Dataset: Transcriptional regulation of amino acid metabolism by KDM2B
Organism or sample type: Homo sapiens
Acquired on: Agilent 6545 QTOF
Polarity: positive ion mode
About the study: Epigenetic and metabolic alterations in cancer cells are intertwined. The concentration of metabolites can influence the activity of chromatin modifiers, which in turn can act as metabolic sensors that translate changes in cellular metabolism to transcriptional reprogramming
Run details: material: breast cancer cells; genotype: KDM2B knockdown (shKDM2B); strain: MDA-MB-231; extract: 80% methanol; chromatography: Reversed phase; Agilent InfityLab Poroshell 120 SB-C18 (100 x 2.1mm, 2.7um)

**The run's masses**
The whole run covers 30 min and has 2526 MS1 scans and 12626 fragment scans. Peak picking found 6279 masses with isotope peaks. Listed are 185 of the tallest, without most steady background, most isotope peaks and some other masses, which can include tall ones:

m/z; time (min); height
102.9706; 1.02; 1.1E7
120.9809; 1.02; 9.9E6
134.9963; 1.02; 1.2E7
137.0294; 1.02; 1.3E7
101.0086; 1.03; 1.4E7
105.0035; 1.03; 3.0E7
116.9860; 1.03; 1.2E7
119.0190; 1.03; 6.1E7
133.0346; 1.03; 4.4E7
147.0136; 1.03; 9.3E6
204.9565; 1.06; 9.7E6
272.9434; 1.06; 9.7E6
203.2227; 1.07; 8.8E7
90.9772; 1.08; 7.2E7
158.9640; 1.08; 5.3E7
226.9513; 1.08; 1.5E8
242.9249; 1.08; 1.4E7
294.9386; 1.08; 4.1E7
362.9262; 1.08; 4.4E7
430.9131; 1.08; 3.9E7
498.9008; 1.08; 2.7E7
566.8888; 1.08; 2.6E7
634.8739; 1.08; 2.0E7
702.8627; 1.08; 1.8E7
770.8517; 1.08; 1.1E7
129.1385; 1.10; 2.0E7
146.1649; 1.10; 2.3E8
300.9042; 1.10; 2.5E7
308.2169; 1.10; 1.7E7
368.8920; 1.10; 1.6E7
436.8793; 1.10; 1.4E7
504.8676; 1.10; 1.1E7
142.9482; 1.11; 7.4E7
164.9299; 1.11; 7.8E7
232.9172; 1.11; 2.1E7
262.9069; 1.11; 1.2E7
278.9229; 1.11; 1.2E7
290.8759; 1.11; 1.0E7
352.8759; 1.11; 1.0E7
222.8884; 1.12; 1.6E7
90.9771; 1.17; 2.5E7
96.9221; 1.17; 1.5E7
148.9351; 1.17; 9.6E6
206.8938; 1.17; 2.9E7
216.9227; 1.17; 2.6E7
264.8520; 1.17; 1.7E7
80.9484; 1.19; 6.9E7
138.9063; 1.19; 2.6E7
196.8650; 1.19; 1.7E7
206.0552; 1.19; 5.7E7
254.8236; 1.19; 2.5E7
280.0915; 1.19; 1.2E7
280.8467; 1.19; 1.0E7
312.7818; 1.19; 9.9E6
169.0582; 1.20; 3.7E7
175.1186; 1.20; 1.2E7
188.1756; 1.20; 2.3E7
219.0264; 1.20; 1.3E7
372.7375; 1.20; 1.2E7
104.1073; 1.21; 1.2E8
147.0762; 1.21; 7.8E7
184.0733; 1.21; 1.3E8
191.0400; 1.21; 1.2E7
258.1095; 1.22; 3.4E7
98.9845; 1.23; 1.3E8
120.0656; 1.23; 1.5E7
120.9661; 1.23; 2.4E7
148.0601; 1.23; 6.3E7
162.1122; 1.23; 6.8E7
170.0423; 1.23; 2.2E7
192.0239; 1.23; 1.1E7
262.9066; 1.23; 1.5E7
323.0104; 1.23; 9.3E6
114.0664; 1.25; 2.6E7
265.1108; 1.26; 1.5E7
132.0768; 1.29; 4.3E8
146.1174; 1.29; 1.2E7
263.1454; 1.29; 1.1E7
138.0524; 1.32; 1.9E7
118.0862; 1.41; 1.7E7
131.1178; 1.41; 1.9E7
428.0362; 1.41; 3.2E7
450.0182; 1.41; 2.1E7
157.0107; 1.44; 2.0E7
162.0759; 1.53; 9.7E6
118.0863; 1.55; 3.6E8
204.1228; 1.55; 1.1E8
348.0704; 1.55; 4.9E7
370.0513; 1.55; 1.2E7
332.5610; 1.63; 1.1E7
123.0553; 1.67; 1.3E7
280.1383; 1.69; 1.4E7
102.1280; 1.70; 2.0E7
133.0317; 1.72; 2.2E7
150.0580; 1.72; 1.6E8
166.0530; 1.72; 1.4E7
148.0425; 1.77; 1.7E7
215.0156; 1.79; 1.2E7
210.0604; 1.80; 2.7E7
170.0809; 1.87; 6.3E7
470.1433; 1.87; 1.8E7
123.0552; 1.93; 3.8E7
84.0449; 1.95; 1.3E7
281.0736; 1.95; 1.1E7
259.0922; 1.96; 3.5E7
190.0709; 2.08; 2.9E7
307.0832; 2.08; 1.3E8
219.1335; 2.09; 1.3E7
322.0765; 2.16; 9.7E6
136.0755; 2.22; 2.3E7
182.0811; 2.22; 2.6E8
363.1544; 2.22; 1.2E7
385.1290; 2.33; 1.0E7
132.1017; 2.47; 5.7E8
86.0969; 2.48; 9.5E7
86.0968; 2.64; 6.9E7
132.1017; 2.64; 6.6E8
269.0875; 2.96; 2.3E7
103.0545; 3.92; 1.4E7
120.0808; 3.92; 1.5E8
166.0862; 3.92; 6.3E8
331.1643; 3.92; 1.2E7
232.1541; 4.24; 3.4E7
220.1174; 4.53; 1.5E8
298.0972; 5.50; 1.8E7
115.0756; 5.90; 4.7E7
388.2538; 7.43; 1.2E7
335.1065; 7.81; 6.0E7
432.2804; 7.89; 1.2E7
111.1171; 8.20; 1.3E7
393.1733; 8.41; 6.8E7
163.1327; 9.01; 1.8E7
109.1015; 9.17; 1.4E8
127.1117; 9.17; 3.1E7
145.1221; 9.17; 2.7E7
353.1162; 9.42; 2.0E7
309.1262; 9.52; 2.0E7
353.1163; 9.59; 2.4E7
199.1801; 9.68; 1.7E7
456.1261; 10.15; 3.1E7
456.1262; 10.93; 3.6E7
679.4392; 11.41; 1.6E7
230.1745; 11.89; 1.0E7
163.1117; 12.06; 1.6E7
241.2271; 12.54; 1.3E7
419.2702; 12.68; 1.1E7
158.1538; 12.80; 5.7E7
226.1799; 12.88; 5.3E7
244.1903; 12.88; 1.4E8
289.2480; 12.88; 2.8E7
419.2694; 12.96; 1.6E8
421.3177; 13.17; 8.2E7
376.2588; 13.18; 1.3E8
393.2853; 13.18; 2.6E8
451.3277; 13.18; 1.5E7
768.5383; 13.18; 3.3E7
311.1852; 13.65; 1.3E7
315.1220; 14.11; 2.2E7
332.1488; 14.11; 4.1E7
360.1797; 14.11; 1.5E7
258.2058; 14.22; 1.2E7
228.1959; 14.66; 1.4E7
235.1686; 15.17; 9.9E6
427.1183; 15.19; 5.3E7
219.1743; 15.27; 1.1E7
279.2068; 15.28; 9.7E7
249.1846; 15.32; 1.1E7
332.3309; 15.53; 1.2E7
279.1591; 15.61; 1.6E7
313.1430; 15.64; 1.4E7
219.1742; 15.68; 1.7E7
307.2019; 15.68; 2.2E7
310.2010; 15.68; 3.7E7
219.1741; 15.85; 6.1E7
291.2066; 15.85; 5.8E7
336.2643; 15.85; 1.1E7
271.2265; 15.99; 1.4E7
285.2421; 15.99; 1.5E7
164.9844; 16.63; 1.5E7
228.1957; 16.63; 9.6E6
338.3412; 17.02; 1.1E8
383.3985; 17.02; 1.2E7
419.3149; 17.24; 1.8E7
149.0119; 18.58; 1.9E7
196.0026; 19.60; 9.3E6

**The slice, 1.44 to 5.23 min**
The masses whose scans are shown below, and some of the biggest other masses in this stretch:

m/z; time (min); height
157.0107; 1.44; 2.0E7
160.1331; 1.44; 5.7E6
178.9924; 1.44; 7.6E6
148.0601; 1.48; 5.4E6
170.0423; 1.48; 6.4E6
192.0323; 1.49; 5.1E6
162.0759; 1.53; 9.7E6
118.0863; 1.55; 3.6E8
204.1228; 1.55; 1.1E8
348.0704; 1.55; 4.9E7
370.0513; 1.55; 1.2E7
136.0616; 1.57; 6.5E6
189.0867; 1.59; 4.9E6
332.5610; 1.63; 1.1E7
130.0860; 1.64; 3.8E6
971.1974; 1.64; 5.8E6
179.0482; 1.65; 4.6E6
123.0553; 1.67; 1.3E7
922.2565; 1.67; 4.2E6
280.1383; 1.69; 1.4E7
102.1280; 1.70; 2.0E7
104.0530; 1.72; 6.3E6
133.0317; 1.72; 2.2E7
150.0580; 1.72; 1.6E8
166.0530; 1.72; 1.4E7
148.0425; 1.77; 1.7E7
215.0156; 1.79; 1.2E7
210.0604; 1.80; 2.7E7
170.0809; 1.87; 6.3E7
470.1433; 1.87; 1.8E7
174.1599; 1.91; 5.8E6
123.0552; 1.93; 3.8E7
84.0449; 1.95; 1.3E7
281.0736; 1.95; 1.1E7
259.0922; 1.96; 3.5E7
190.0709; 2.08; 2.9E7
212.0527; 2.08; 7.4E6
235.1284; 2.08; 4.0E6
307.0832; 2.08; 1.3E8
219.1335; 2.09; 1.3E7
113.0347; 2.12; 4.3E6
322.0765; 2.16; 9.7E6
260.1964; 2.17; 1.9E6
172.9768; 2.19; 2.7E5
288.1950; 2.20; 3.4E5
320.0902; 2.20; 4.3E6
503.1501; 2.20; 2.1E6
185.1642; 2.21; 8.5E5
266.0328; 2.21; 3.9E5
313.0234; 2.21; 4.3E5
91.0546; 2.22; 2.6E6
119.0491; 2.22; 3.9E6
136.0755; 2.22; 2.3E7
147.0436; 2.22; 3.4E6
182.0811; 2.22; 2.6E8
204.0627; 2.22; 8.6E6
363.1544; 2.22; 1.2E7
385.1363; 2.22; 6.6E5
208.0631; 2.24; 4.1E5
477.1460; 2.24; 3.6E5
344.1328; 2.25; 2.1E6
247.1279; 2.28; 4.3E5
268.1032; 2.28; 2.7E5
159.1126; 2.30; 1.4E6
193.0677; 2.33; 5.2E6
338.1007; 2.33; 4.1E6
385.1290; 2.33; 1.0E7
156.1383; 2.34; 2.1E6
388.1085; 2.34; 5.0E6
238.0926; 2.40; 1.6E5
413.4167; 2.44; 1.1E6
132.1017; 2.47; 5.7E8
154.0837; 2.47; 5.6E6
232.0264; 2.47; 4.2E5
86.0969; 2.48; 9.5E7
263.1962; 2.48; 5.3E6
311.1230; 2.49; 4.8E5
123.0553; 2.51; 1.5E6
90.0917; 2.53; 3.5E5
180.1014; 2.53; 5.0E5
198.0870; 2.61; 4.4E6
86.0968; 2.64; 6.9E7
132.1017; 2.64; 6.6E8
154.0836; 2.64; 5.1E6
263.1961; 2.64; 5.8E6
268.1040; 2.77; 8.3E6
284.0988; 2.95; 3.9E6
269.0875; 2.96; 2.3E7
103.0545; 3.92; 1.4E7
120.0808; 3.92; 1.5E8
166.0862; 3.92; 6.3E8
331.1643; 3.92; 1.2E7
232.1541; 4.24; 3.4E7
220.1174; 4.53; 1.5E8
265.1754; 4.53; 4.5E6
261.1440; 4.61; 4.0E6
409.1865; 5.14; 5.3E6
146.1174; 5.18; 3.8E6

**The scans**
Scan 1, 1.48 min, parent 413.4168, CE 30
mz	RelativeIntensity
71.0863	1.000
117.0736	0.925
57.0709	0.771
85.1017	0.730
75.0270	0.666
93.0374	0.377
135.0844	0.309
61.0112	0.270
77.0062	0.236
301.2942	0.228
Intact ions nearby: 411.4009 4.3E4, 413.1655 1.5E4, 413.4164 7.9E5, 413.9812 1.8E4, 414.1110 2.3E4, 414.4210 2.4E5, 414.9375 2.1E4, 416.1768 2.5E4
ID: Small ions: 85.1017 C6H13+, 71.0863 C5H11+.

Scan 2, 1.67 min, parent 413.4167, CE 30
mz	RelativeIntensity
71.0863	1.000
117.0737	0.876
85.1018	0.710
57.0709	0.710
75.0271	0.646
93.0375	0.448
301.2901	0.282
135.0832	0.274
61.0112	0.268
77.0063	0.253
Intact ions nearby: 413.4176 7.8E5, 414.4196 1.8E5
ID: Small ions: 85.1018 C6H13+, 71.0863 C5H11+.

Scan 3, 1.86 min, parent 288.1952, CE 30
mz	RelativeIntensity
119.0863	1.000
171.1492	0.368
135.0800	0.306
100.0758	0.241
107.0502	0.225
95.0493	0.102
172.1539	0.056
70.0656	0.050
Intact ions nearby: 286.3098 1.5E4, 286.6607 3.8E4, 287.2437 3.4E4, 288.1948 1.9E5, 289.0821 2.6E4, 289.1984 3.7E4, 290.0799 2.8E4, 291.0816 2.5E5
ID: Composition C18H26NO2+; not identified further. Confidence 1.00. Class: Benzene and substituted derivatives.
Assigned peaks:
  95.0493 = C6H7O+
  107.0502 = C7H7O+
  119.0863 = C9H11+
  135.0800 = C9H11O+

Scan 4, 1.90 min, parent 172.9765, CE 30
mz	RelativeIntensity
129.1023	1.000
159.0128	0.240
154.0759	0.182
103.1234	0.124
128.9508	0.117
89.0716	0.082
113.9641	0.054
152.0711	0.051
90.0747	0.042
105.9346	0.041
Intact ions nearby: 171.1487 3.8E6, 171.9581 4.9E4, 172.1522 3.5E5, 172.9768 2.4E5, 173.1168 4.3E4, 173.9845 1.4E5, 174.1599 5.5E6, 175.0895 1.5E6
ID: Not annotated.

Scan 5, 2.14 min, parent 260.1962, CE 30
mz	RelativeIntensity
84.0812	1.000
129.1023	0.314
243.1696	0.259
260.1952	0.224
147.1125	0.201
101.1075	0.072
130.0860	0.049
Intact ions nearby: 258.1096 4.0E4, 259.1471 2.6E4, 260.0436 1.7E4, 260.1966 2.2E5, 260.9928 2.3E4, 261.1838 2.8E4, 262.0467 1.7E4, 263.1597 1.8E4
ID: H-Lys-Leu-OH, C12H25N3O3, [M+H]+, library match (level 2). SMILES CC(C)CC(NC(=O)C(N)CCCCN)C(=O)O Could also be Lysyl-Isoleucine (CCC(C)C(NC(=O)C(N)CCCCN)C(=O)O). (Carboxylic acids and derivatives).
Assigned peaks:
  84.0812 = C5H10N+
  101.1075 = C5H13N2+
  129.1023 = C6H13N2O+
  130.0860 = C6H12NO2+
  147.1125 = C6H15N2O2+
  260.1952 = C12H26N3O3+ precursor

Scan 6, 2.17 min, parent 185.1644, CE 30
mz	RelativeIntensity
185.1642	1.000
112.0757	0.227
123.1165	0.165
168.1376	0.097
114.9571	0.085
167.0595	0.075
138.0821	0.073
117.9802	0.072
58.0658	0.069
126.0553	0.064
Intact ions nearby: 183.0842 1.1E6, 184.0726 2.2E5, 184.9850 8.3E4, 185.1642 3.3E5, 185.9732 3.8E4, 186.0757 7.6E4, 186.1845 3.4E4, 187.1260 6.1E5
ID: Tentative composition C10H21N2O+. The call may need more than this one scan.

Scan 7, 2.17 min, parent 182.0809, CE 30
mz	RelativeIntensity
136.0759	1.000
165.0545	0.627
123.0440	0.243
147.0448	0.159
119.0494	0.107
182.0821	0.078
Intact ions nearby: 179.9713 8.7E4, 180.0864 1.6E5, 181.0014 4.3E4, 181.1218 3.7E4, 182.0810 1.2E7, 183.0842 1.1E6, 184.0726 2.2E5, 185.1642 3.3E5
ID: [M+H]+ of Tyrosine (C9H11NO3); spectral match. NC(Cc1ccc(O)cc1)C(=O)O. (Organic acids and derivatives > Carboxylic acids and derivatives).
Assigned peaks:
  119.0494 = C8H7O+ (loss of CH5NO2)
  123.0440 = C7H7O2+ (loss of C2H5NO)
  136.0759 = C8H10NO+ (loss of CH2O2)
  147.0448 = C9H7O2+ (loss of H2O + NH3)
  165.0545 = C9H9O3+ (loss of NH3)
  182.0821 = C9H12NO3+ precursor

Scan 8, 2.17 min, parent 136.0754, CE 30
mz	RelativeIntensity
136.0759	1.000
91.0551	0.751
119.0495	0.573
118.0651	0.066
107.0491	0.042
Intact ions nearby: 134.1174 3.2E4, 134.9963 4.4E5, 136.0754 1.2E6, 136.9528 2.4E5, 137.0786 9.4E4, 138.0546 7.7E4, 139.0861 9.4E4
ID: Comes out with scan 7, which has this ion among its fragments, so it may be a piece broken off in the ion source. From this scan alone: Composition C8H10NO+; not identified further. May be an in-source fragment. Confidence 1.00.
Assigned peaks:
  91.0551 = C7H7+ (loss of CH3NO)
  107.0491 = C7H7O+ (loss of CH3N)
  118.0651 = C8H8N+ (loss of H2O)
  119.0495 = C8H7O+ (loss of NH3)
  136.0759 = C8H10NO+ precursor

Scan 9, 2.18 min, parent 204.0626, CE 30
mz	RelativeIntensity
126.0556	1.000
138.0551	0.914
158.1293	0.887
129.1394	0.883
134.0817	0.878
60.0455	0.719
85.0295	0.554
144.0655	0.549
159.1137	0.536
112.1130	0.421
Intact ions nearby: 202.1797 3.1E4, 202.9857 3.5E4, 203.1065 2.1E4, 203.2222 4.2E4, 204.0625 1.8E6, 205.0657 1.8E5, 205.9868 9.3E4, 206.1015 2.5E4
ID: Elutes with scan 7, and together they fit one molecule, C9H11NO3, as [M+H]+ there and [M+Na]+ here. The ion is then C9H11NNaO3+.

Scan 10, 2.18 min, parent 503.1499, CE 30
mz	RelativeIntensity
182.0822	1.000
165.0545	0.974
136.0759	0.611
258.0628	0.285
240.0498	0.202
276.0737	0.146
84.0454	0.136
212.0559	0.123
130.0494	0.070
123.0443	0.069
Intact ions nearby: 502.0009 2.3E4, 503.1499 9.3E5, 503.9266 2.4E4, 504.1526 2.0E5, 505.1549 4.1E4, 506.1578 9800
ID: Tentative composition C20H27N2O13+. Confidence 0.58.
Assigned peaks:
  84.0454 = C4H6NO+
  123.0443 = C7H7O2+
  130.0494 = C5H8NO3+
  136.0759 = C8H10NO+
  165.0545 = C9H9O3+
  182.0822 = C9H12NO3+
  212.0559 = C9H10NO5+
  258.0628 = C10H12NO7+
Chance of each structure for C20H26N2O13 [M+H]+:
  O=C(O)CCC(NC(=O)C(O)C(O)C(O)C(O)C(=O)O)C(=O)NC(Cc1ccc(O)cc1)C(=O)O (in silico): 0.13
  other: 0.87

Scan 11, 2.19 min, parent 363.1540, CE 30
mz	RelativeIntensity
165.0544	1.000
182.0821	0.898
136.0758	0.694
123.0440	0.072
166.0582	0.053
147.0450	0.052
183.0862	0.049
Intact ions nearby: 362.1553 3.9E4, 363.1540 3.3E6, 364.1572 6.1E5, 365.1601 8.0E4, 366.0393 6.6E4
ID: Comes out with scan 7, and the two masses fit one molecule, C9H11NO3, as [M+H]+ there and [2M+H]+ here. The ion is then C18H23N2O6+.
Assigned peaks:
  123.0440 = C7H7O2+
  136.0758 = C8H10NO+
  147.0450 = C9H7O2+
  165.0544 = C9H9O3+
  182.0821 = C9H12NO3+

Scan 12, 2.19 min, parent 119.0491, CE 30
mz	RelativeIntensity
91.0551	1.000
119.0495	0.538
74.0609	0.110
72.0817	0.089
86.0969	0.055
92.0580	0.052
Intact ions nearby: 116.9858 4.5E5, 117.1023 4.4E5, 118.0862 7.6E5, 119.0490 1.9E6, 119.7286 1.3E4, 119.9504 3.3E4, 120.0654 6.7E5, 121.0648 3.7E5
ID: Appears at about the same time as scan 7, whose fragments include this mass, so it may be a piece broken off in the ion source. From this scan alone: Tentative composition C8H7O+. Confidence 0.68.
Assigned peaks:
  91.0551 = C7H7+ (loss of CO)
  119.0495 = C8H7O+ precursor

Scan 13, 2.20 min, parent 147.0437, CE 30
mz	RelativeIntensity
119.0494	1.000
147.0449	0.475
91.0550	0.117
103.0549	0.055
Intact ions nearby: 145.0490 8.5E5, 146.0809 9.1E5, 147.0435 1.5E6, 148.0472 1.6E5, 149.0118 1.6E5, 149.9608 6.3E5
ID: Composition C9H7O2+; not identified further. May be an in-source fragment. Confidence 1.00.
Assigned peaks:
  91.0550 = C7H7+ (loss of C2O2)
  103.0549 = C8H7+ (loss of CO2)
  119.0494 = C8H7O+ (loss of CO)
  147.0449 = C9H7O2+ precursor

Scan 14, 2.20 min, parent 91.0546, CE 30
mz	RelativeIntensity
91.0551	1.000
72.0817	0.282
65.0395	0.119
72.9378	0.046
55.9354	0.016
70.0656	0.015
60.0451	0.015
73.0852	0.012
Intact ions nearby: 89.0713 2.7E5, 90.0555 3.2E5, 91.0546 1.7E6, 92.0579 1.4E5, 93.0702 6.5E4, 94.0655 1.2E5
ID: Appears at about the same time as scan 13, which has this ion among its fragments, so it may be a piece broken off in the ion source. From this scan alone: No confident match or formula.

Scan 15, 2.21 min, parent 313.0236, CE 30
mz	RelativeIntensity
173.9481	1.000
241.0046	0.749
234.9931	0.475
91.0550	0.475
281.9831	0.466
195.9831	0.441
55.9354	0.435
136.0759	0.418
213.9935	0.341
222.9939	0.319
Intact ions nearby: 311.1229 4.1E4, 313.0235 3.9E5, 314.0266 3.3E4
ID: Reads as iron adduct ion (FeC12H14N2O3Na+). Confidence 0.71.

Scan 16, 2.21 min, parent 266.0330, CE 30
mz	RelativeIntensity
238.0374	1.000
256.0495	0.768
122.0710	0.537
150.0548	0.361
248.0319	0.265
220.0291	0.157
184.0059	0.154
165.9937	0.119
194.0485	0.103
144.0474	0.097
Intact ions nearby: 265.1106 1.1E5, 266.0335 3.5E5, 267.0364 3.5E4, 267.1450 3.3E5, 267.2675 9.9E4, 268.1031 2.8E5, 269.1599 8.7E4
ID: Reads as calcium adduct ion (CaC10H12NO5+). This scan alone may not settle the call. Confidence 0.88.

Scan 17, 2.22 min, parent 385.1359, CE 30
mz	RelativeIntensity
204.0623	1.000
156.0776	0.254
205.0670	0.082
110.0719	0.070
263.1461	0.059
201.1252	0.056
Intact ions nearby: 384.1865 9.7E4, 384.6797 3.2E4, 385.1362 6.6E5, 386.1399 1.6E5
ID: Elutes with scan 7, and the two masses fit one molecule, C9H11NO3, as [M+H]+ there and [2M+Na]+ here. So this ion is probably C18H22N2NaO6+.

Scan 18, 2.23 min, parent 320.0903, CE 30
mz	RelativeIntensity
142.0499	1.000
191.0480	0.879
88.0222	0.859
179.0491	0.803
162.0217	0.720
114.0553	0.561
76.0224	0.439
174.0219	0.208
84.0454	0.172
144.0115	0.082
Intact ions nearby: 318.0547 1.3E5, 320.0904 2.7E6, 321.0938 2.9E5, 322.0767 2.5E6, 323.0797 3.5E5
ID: Likely formula C11H17N3O6S ([M+H]+, ion C11H18N3O6S+). Confidence 0.86. Class: Carboxylic acids and derivatives.
Assigned peaks:
  76.0224 = C2H6NS+
  84.0454 = C4H6NO+
  88.0222 = C3H6NS+
  114.0553 = C5H8NO2+
  142.0499 = C6H8NO3+
  144.0115 = C5H6NO2S+
  174.0219 = C6H8NO3S+
  179.0491 = C5H11N2O3S+
Chance of each structure for C11H17N3O6S [M+H]+:
  NC(CSCN1C(=O)CCC1C(=O)O)C(=O)NCC(=O)O: 0.19
  other: 0.81

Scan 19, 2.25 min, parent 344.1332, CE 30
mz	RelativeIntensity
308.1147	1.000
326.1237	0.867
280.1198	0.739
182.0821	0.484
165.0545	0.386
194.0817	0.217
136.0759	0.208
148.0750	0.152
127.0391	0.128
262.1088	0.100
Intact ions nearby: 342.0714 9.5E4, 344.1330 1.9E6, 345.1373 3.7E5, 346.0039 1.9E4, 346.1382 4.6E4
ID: Likely formula C15H21NO8 ([M+H]+, ion C15H22NO8+). Confidence 0.97. Class: Carboxylic acids and derivatives.
Assigned peaks:
  127.0391 = C6H7O3+
  136.0759 = C8H10NO+
  165.0545 = C9H9O3+
  182.0821 = C9H12NO3+
  194.0817 = C10H12NO3+
  262.1088 = C14H16NO4+
  280.1198 = C14H18NO5+ (loss of CH2O2 + H2O)
  308.1147 = C15H18NO6+ (loss of 2 H2O)
  326.1237 = C15H20NO7+ (loss of H2O)
Chance of each structure for C15H21NO8 [M+H]+:
  N-(1-deoxy-fructopyranos-1-yl)-tyrosine betaine, O=C(O)C(Cc1ccc(O)cc1)NCC1(O)OCC(O)C(O)C1O: 0.15
  N-Fructosyl tyrosine, O=C(O)C(Cc1ccc(O)cc1)NCC1(O)OC(CO)C(O)C1O: 0.11
  O=C(O)C(Cc1ccc(O)cc1)NCC(=O)C(O)C(O)C(O)CO: 0.03
  other: 0.71

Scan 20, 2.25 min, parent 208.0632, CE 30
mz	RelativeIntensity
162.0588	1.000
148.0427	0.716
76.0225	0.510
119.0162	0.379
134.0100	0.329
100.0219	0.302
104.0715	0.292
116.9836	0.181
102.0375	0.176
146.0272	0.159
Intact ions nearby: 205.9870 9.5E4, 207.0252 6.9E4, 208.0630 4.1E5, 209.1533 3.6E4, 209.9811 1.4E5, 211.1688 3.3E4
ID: Likely formula C7H13NO4S ([M+H]+, ion C7H14NO4S+). Confidence 0.98. Class: Carboxylic acids and derivatives.
Assigned peaks:
  76.0225 = C2H6NS+
  100.0219 = C4H6NS+
  102.0375 = C4H8NS+
  104.0715 = C4H10NO2+
  119.0162 = C4H7O2S+ (loss of C3H7NO2)
  146.0272 = C5H8NO2S+ (loss of C2H6O2)
  148.0427 = C5H10NO2S+ (loss of C2H4O2)
  162.0588 = C6H12NO2S+ (loss of CH2O2)

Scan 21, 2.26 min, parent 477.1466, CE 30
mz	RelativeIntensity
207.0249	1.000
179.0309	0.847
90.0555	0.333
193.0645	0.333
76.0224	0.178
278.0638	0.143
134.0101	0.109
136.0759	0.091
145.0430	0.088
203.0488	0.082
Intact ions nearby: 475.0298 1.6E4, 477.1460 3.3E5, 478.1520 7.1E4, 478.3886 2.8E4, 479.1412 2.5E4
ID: Tentative formulas, best first: C18H29N4O7S2+ 0.21. Small ions: 136.0759 C8H10NO+, 90.0555 C3H8NO2+.

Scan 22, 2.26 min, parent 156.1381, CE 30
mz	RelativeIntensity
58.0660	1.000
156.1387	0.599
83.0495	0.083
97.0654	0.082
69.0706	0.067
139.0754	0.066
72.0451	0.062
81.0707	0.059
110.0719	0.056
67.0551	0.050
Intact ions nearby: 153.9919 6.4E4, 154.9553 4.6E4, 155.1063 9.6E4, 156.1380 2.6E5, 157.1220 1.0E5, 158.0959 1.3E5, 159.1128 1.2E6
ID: Composition C9H18NO+; not identified further. Confidence 1.00.
Assigned peaks:
  58.0660 = C3H8N+ (loss of C6H10O)
  67.0551 = C5H7+ (loss of C4H11NO)
  69.0706 = C5H9+ (loss of C4H9NO)
  72.0451 = C3H6NO+ (loss of C6H12)
  81.0707 = C6H9+ (loss of C3H9NO)
  83.0495 = C5H7O+ (loss of C4H11N)
  97.0654 = C6H9O+ (loss of C3H9N)
  156.1387 = C9H18NO+ precursor
Chance of each structure for C9H17NO [M+H]+:
  Triacetonamine, CC1(C)CC(=O)CC(C)(C)N1: 0.36
  other: 0.64

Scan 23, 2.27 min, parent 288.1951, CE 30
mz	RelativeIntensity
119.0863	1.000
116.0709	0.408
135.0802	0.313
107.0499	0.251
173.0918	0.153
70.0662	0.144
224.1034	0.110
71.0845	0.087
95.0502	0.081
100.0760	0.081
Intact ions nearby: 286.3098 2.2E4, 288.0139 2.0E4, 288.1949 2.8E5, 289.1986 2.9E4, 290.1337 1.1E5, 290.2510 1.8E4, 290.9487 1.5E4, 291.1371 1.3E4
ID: Composition C18H26NO2+; not identified further. Confidence 1.00. Class: Benzene and substituted derivatives.
Assigned peaks:
  95.0502 = C6H7O+
  107.0499 = C7H7O+
  119.0863 = C9H11+
  135.0802 = C9H11O+

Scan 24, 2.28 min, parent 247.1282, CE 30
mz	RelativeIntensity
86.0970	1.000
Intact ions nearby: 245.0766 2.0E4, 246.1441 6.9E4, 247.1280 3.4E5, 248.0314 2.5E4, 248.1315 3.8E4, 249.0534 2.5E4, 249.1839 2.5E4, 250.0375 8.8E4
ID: Likely formula C10H18N2O5 ([M+H]+, ion C10H19N2O5+). Confidence 0.99. Class: Carboxylic acids and derivatives.
Assigned peaks:
  86.0970 = C5H12N+
Chance of each structure for C10H18N2O5 [M+H]+:
  Ile-Asp, CCC(C)C(N)C(=O)NC(CC(=O)O)C(=O)O: 0.39
  Leu-Asp, CC(C)CC(N)C(=O)NC(CC(=O)O)C(=O)O: 0.06
  other: 0.55

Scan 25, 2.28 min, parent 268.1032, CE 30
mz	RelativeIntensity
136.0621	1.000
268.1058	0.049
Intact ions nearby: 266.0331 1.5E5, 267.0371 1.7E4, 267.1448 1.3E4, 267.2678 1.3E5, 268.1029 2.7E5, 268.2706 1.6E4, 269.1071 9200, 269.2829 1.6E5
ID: [M+H]+ of C10H13N5O4; probably Adenosine, Nc1ncnc2c1ncn2C1OC(CO)C(O)C1O or a near isomer. Confidence 0.79. Class: Purine nucleosides.
Assigned peaks:
  136.0621 = C5H6N5+
  268.1058 = C10H14N5O4+ precursor
Chance of each structure for C10H13N5O4 [M+H]+:
  Adenosine, Nc1ncnc2c1ncn2C1OC(CO)C(O)C1O: 0.40
  other: 0.60

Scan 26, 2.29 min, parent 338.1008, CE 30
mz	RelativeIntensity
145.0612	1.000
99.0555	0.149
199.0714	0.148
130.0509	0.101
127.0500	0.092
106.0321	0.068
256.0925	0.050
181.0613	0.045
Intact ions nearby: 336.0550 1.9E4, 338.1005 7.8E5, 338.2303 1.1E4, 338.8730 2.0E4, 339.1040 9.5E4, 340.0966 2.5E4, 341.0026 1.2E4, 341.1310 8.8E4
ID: Likely formula C11H19N3O7S ([M+H]+, ion C11H20N3O7S+). Confidence 1.00. Class: Carboxylic acids and derivatives.
Assigned peaks:
  99.0555 = C4H7N2O+
  106.0321 = C3H8NOS+
  127.0500 = C5H7N2O2+
  130.0509 = C5H8NO3+
  145.0612 = C5H9N2O3+
  181.0613 = C8H9N2O3+
  199.0714 = C8H11N2O4+

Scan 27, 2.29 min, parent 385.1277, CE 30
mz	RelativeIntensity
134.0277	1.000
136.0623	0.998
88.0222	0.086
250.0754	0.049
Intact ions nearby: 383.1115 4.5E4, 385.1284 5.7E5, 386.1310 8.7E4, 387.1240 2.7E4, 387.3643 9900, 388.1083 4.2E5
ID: [M+H]+ of S-adenosylhomocysteine (C14H20N6O5S); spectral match. n1cn(C2OC(CSCCC(N)C(=O)O)C(O)C2O)c2ncnc(N)c12. Belongs to 5-deoxyribonucleosides.
Assigned peaks:
  88.0222 = C3H6NS+
  134.0277 = C4H8NO2S+ (piece *SCCC(N)C(=O)O)
  136.0623 = C5H6N5+ protonated adenine
  250.0754 = C9H16NO5S+ (piece *C1OC(CSCCC(N)C(=O)O)C(O)C1O)

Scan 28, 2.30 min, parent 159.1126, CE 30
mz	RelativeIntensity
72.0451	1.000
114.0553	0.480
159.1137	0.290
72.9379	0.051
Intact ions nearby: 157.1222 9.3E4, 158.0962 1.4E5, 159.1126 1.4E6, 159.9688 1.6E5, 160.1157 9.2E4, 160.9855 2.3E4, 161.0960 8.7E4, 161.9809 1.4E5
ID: Tentatively N,N-dimethylmorpholine-4-carboxamide, CN(C)C(=O)N1CCOCC1 or a related isomer (C7H14N2O2, [M+H]+). Confidence 0.51.
Assigned peaks:
  72.0451 = C3H6NO+ (loss of C4H9NO)
  114.0553 = C5H8NO2+ (loss of C2H7N)
  159.1137 = C7H15N2O2+ precursor
Chance of each structure for C7H14N2O2 [M+H]+:
  N,N-dimethylmorpholine-4-carboxamide, CN(C)C(=O)N1CCOCC1: 0.40
  other: 0.60

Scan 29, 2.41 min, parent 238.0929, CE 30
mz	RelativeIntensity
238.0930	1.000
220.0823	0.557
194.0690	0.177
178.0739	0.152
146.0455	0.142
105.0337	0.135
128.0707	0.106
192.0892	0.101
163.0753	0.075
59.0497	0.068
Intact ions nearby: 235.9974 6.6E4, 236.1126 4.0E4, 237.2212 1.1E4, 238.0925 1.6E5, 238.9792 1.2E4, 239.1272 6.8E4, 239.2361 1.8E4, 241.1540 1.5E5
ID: Likely formula C9H11N5O3 ([M+H]+, ion C9H12N5O3+).

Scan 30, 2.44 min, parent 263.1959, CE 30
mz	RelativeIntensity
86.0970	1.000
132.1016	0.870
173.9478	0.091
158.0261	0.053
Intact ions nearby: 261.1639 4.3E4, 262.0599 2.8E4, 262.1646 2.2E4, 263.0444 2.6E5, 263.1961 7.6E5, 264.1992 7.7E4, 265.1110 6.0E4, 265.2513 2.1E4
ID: Composition C12H27N2O4+; not identified further. Confidence 1.00. Class: Carboxylic acids and derivatives.
Assigned peaks:
  86.0970 = C5H12N+
  132.1016 = C6H14NO2+

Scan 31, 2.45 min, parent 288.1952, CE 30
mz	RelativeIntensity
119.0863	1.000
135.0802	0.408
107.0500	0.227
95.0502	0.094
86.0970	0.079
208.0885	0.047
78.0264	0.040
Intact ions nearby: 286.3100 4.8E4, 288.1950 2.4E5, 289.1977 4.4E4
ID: Likely formula C18H22O2 ([M+NH4]+, ion C18H26NO2+). Confidence 0.97. Class: Benzene and substituted derivatives.
Assigned peaks:
  95.0502 = C6H7O+
  107.0500 = C7H7O+
  119.0863 = C9H11+
  135.0802 = C9H11O+
Chance of each structure for C18H22O2 [M+NH4]+:
  Dicumyl peroxide, CC(C)(OOC(C)(C)c1ccccc1)c1ccccc1: 0.10
  other: 0.90

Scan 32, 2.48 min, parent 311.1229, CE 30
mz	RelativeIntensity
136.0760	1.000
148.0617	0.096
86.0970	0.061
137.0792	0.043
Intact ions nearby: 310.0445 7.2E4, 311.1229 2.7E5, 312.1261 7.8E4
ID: Tentatively tyrosylglutamic acid, NC(Cc1ccc(O)cc1)C(=O)NC(CCC(=O)O)C(=O)O or a related isomer (C14H18N2O6, [M+H]+). Confidence 0.68. Class: Carboxylic acids and derivatives.
Assigned peaks:
  86.0970 = C5H12N+
  136.0760 = C8H10NO+
  148.0617 = C5H10NO4+

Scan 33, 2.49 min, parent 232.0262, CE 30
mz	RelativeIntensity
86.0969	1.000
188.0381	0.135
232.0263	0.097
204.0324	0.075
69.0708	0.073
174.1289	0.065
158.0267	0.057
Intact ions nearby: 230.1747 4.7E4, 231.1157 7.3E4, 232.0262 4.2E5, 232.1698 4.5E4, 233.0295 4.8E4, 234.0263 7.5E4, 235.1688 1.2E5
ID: Mass differences fit CO2 to 188.0381.

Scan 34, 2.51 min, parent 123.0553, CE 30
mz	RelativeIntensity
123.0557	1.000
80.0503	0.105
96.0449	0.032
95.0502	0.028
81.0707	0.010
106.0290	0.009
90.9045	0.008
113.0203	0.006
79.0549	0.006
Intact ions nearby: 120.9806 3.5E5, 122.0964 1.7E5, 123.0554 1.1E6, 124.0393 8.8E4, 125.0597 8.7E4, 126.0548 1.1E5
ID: Composition C6H7N2O+; not identified further. Confidence 1.00. Class: Pyridines and derivatives.
Assigned peaks:
  80.0503 = C5H6N+ (loss of HNCO)
  96.0449 = C5H6NO+ (loss of HCN)
  106.0290 = C6H4NO+ (loss of NH3)
  123.0557 = C6H7N2O+ precursor

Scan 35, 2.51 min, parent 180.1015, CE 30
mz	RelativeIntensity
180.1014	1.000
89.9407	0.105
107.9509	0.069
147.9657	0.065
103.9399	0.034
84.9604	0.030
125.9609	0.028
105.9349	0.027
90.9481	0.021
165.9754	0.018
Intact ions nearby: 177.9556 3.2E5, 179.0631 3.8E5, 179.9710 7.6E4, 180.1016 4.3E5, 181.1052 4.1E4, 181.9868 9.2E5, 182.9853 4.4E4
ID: No annotation.

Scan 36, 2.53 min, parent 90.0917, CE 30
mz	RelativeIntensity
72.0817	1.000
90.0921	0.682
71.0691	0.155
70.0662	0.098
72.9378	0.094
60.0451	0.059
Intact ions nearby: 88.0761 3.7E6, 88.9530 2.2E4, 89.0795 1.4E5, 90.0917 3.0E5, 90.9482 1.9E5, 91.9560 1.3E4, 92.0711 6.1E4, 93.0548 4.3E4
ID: Likely formula C4H11NO ([M+H]+, ion C4H12NO+). Confidence 0.79.
Assigned peaks:
  60.0451 = C2H6NO+ (loss of C2H6)
  72.0817 = C4H10N+ (loss of H2O)
  90.0921 = C4H12NO+ precursor
Chance of each structure for C4H11NO [M+H]+:
  Dimethylethanolamine, CN(C)CCO: 0.29
  2-(ethylamino)ethanol, CCNCCO: 0.04
  other: 0.67

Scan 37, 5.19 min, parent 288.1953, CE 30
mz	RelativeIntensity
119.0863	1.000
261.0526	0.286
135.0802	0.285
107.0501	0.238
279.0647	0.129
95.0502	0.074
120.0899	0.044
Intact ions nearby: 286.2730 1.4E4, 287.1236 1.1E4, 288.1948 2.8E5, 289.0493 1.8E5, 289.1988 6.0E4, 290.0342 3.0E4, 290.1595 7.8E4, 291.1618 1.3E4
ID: Tentative composition C18H26NO2+. The call may need more than this one scan. Confidence 0.83.
Assigned peaks:
  95.0502 = C6H7O+
  107.0501 = C7H7O+
  119.0863 = C9H11+
  135.0802 = C9H11O+

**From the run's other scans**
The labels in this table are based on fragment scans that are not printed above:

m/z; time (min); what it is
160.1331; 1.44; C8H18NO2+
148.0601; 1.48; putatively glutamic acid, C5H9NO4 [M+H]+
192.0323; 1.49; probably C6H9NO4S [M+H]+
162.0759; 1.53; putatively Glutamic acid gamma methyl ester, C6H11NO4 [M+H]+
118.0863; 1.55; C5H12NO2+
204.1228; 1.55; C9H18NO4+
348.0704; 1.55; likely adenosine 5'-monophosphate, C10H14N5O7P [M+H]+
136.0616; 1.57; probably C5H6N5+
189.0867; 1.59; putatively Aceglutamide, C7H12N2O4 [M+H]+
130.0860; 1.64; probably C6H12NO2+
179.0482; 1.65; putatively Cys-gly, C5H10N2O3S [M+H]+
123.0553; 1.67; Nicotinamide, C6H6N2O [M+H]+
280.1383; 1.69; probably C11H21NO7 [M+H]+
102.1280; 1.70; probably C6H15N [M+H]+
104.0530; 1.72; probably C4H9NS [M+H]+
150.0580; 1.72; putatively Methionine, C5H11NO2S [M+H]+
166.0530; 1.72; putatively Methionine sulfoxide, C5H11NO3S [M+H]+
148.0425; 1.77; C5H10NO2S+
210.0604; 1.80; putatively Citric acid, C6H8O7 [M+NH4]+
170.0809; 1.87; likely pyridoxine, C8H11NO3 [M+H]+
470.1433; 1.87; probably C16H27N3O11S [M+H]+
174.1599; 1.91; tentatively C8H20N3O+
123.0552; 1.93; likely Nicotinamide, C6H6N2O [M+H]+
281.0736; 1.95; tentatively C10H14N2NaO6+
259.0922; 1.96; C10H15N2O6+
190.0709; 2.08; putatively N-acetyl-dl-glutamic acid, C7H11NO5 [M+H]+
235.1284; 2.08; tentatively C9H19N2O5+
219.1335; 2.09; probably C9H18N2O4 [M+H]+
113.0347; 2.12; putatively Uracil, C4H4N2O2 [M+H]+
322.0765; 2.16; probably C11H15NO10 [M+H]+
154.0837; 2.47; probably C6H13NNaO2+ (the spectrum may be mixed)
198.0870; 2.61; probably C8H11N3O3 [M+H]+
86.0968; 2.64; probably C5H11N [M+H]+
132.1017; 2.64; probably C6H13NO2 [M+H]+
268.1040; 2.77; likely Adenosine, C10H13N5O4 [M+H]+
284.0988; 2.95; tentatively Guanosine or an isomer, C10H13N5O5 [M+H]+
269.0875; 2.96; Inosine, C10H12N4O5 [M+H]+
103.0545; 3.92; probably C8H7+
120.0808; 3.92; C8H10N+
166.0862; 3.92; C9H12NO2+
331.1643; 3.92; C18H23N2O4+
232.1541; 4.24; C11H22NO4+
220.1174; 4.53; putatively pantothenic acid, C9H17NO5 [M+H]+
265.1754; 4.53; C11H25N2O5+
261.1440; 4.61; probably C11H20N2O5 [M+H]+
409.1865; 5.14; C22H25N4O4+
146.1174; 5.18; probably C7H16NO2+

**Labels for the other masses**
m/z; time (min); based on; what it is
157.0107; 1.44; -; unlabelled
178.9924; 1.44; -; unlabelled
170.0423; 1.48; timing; probably [M+Na]+ of the molecule that gives 148.0601 (putatively glutamic acid)
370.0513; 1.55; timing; probably [M+Na]+ of the molecule that gives 348.0704 (likely adenosine 5'-monophosphate)
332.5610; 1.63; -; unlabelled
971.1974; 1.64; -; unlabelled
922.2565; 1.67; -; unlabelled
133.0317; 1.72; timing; probably [M+H-NH3]+ of the molecule that gives 150.0580 (putatively Methionine)
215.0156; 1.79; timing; probably [M+Na]+ of the molecule that gives 210.0604 (putatively Citric acid)
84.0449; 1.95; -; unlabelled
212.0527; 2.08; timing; probably [M+Na]+ of the molecule that gives 190.0709 (putatively N-acetyl-dl-glutamic acid)
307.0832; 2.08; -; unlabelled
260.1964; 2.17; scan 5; putatively H-Lys-Leu-OH or an isomer, C12H25N3O3 [M+H]+
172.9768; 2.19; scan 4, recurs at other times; unlabelled (perhaps background, or a peak's tail)
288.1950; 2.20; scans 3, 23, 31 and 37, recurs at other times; probably C18H22O2 [M+NH4]+ (perhaps background, or a peak's tail)
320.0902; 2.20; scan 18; probably C11H17N3O6S [M+H]+
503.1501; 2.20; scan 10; tentatively C20H27N2O13+
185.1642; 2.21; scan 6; tentatively C10H21N2O+
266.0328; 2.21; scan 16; probably a calcium adduct ion
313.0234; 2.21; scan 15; probably an iron adduct ion
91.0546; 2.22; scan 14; unlabelled
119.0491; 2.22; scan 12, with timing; C8H7O+, probably an in-source fragment of the molecule that gives 182.0811 (putatively Tyrosine)
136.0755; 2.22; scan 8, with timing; C8H10NO+, probably an in-source fragment of the molecule that gives 182.0811 (putatively Tyrosine)
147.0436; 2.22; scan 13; C9H7O2+
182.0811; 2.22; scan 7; putatively Tyrosine, C9H11NO3 [M+H]+
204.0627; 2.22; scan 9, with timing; probably [M+Na]+ of the molecule that gives 182.0811 (putatively Tyrosine)
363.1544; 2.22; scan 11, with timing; probably [2M+H]+ of the molecule that gives 182.0811 (putatively Tyrosine)
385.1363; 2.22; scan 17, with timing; probably [2M+Na]+ of the molecule that gives 182.0811 (putatively Tyrosine)
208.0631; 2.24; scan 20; probably C7H13NO4S [M+H]+
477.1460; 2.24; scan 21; unlabelled
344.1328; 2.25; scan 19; probably C15H21NO8 [M+H]+
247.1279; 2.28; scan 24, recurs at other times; probably C10H18N2O5 [M+H]+ (perhaps background, or a peak's tail)
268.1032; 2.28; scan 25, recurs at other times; likely Adenosine or an isomer, C10H13N5O4 [M+H]+ (perhaps background, or a peak's tail)
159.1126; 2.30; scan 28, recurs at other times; tentatively N,N-dimethylmorpholine-4-carboxamide or an isomer, C7H14N2O2 [M+H]+ (perhaps background, or a peak's tail)
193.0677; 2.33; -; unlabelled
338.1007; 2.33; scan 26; probably C11H19N3O7S [M+H]+
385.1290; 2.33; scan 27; putatively S-adenosylhomocysteine, C14H20N6O5S [M+H]+
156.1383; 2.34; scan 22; C9H18NO+
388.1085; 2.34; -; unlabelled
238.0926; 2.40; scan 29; probably C9H11N5O3 [M+H]+
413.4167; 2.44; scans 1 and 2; unlabelled
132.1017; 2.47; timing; probably [M+H]+ of the molecule that gives 154.0837 (C6H13NO2)
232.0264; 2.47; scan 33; unlabelled
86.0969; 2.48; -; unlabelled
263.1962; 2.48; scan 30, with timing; probably [2M+H]+ of the molecule that gives 154.0837 (C6H13NO2)
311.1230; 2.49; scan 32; tentatively tyrosylglutamic acid or an isomer, C14H18N2O6 [M+H]+
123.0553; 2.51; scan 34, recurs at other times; C6H7N2O+ (perhaps background, or a peak's tail)
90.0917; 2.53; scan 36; probably C4H11NO [M+H]+
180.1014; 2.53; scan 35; unlabelled
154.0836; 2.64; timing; probably [M+Na]+ of the molecule that gives 132.1017 (C6H13NO2)
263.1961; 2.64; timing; probably [2M+H]+ of the molecule that gives 132.1017 (C6H13NO2)

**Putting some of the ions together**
- At 1.48 min, 2 masses probably come from one molecule, putatively glutamic acid (C5H9NO4): 148.0601 [M+H]+ and 170.0423 [M+Na]+.
- At 1.55 min, 2 masses probably come from one molecule, likely adenosine 5'-monophosphate (C10H14N5O7P): 348.0704 [M+H]+ and 370.0513 [M+Na]+.
- At 1.72 min, 2 masses probably come from one molecule, putatively Methionine (C5H11NO2S): 150.0580 [M+H]+ and 133.0317 [M+H-NH3]+.
- At 1.80 min, 2 masses probably come from one molecule, putatively Citric acid (C6H8O7): 210.0604 [M+NH4]+ and 215.0156 [M+Na]+.
- At 2.08 min, 2 masses probably come from one molecule, putatively N-acetyl-dl-glutamic acid (C7H11NO5): 190.0709 [M+H]+ and 212.0527 [M+Na]+.
- At 2.22 min, 6 masses probably come from one molecule, putatively Tyrosine (C9H11NO3): 182.0811 [M+H]+, 204.0627 [M+Na]+, 363.1544 [2M+H]+, 385.1363 [2M+Na]+, 119.0491 fragment and 136.0755 fragment.
- At 2.47 min, 3 masses probably come from one molecule, C6H13NO2: 154.0837 [M+Na]+, 132.1017 [M+H]+ and 263.1962 [2M+H]+.
- At 2.64 min, 3 masses probably come from one molecule, C6H13NO2: 132.1017 [M+H]+, 154.0836 [M+Na]+ and 263.1961 [2M+H]+.